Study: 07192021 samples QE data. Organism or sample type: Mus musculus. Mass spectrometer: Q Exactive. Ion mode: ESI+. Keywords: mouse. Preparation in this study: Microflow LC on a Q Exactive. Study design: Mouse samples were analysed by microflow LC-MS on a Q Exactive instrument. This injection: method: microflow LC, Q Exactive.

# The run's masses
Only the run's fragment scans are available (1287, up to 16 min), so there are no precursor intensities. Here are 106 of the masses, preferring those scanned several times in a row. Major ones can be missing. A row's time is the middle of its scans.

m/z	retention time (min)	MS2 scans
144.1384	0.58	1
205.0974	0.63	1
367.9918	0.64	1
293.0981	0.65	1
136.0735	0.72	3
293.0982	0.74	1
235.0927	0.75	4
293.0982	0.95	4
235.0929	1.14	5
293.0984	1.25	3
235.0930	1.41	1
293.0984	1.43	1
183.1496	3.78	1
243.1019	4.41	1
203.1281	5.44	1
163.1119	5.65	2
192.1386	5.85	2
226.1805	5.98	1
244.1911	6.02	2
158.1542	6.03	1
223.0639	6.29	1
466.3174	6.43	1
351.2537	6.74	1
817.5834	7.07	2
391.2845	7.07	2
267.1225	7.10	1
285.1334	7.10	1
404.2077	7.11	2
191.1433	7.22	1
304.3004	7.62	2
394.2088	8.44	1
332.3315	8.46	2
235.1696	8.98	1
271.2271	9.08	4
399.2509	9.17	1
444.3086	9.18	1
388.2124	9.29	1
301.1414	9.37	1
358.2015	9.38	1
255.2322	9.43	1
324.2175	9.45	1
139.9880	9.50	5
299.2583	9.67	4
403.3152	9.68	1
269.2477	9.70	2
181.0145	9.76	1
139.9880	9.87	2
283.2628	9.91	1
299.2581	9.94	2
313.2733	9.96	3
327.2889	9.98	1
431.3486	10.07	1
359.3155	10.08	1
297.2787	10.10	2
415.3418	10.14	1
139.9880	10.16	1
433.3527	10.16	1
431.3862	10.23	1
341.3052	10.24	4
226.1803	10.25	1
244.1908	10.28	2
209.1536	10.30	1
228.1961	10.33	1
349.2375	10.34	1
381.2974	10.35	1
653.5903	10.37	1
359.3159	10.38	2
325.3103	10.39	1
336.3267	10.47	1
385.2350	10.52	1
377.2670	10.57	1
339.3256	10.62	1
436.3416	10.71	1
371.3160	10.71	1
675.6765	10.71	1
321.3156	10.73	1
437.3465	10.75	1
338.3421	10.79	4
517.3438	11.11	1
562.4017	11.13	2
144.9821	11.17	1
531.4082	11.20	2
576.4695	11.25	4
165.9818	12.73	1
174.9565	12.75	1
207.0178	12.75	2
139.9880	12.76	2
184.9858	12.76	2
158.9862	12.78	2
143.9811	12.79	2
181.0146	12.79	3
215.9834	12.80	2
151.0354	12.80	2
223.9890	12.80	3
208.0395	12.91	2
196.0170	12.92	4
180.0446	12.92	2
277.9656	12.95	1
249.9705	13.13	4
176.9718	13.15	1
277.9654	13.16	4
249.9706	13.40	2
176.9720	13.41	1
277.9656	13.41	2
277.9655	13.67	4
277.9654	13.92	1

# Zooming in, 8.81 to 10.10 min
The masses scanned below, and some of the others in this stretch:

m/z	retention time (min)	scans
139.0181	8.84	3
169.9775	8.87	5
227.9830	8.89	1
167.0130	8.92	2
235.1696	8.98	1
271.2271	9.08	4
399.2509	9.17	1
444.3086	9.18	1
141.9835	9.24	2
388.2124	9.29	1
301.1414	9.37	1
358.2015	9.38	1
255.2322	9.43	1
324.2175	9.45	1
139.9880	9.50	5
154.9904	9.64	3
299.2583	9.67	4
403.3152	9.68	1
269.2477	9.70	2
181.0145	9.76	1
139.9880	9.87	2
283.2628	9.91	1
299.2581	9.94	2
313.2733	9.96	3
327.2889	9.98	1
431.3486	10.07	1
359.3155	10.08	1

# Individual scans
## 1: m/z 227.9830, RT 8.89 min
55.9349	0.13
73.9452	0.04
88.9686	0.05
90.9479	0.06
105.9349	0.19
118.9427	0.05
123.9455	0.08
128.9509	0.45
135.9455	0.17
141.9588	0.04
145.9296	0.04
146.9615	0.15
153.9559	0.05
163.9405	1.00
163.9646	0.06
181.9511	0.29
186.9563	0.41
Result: Likely inorganic or metal-containing ion.

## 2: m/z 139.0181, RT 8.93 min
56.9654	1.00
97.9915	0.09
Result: Likely calcium adduct ion: CaC4H7N2O+. A better scan would help confirm this.

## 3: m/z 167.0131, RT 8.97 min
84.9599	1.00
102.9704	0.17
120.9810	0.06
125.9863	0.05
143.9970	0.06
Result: Likely inorganic or metal-containing ion.

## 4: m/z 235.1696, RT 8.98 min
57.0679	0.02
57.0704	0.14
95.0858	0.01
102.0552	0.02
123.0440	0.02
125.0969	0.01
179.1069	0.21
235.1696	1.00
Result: Neutral losses: C4H8 to 179.1069. Assigned product ions: 179.1069 C11H15O2+, 123.0440 C7H7O2+, 95.0858 C7H11+, 57.0704 C4H9+. Ion C15H23O2+, likely [M+H]+ of C15H22O2; structure open.
Ranked candidates for C15H22O2 [M+H]+:
- 3,5-Ditert-butyl-4-hydroxybenzaldehyde, CC(C)(C)c1cc(C=O)cc(C(C)(C)C)c1O: 0.33
- 3,5-Di-tert-butylsalicylaldehyde, CC(C)(C)c1cc(C=O)c(O)c(C(C)(C)C)c1: 0.20
- 3,5-Di-tert-butylbenzoic acid, CC(C)(C)c1cc(C(=O)O)cc(C(C)(C)C)c1: 0.03
- something else: 0.44

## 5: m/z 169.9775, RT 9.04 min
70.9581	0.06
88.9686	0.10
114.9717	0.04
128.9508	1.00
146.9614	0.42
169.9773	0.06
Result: Likely inorganic or metal-containing ion.

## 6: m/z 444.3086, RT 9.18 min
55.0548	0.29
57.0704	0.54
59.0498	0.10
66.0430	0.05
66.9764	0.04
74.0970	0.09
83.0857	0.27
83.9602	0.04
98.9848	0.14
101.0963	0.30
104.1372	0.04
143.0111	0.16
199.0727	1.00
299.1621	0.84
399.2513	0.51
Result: Neutral losses: C2H7N to 399.2513. Peaks explained: 399.2513 C18H40O7P+, 299.1621 C12H28O6P+, 199.0727 C6H16O5P+, 101.0963 C6H13O+, 57.0704 C4H9+, 55.0548 C4H7+. Ion C20H47NO7P+, likely [M+NH4]+ of C20H43O7P; structure open.

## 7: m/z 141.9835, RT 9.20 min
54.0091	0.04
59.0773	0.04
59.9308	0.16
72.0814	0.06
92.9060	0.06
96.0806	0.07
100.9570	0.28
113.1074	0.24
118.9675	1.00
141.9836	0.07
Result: Unknown.

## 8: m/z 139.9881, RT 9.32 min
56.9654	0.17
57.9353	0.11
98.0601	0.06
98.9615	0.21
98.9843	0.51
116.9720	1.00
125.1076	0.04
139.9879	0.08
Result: Likely inorganic or metal-containing ion.

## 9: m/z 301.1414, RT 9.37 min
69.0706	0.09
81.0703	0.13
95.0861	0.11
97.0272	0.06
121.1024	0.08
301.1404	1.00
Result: Assigned ions: 95.0861 C7H11+, 81.0703 C6H9+, 69.0706 C5H9+. Ion formula probably C16H22NaO4+.

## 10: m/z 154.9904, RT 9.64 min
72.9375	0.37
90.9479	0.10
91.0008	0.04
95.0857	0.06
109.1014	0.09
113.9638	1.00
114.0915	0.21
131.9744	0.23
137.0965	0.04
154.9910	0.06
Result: Likely iron adduct ion: FeC4H7N2O+.

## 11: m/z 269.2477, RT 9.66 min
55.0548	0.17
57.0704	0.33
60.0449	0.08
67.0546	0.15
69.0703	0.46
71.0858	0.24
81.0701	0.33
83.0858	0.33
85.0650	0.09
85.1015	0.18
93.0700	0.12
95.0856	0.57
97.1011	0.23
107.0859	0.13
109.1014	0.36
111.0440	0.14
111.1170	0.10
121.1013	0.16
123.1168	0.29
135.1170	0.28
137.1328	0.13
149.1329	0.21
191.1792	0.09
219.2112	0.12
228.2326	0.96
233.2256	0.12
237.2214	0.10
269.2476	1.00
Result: Neutral losses: CH4O to 237.2214, 2 H2O to 233.2256. Fragments: 109.1014 C8H13+, 95.0856 C7H11+, 69.0703 C5H9+. The ion is C17H33O2+.

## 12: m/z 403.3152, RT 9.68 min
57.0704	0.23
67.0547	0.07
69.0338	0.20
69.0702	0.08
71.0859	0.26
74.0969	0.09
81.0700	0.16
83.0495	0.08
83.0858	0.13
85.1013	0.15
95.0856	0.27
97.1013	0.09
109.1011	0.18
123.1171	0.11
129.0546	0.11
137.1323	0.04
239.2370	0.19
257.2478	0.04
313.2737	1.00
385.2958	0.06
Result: Unknown.

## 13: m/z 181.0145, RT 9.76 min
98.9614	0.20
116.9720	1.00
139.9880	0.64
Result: Likely inorganic or metal-containing ion.

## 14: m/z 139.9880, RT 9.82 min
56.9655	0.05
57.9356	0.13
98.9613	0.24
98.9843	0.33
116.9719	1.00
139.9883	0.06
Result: Likely inorganic or metal-containing ion.

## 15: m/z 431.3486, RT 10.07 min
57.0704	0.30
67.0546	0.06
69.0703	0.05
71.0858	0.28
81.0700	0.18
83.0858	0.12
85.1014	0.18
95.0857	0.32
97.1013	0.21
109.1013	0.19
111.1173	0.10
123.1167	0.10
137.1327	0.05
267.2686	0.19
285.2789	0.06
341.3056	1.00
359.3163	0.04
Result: Ion formula probably C23H47N2O5+. This ion alone may not settle the call.

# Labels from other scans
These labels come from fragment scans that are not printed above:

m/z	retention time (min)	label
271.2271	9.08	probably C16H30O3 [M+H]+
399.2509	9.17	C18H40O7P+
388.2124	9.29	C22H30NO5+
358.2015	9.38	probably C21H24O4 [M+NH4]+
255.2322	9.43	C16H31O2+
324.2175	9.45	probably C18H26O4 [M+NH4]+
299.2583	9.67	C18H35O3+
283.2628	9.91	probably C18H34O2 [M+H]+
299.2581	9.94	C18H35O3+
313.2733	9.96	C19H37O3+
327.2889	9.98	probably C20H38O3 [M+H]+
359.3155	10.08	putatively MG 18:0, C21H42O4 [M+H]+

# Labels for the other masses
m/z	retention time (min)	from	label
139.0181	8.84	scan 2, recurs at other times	probably a calcium adduct ion (perhaps background, or a peak's tail)
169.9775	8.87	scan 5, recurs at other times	probably an inorganic or metal-containing ion (perhaps background, or a peak's tail)
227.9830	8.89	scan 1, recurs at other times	probably an inorganic or metal-containing ion (perhaps background, or a peak's tail)
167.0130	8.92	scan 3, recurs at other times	probably an inorganic or metal-containing ion (perhaps background, or a peak's tail)
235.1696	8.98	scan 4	probably C15H22O2 [M+H]+
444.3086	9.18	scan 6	probably C20H43O7P [M+NH4]+
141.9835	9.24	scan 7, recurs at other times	unknown (perhaps background, or a peak's tail)
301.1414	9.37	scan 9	tentatively C16H22NaO4+
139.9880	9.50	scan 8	probably an inorganic or metal-containing ion
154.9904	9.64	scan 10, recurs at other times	probably an iron adduct ion (perhaps background, or a peak's tail)
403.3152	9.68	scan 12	unknown
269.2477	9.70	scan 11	C17H33O2+
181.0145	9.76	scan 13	probably an inorganic or metal-containing ion
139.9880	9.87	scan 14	probably an inorganic or metal-containing ion
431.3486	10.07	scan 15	tentatively C23H47N2O5+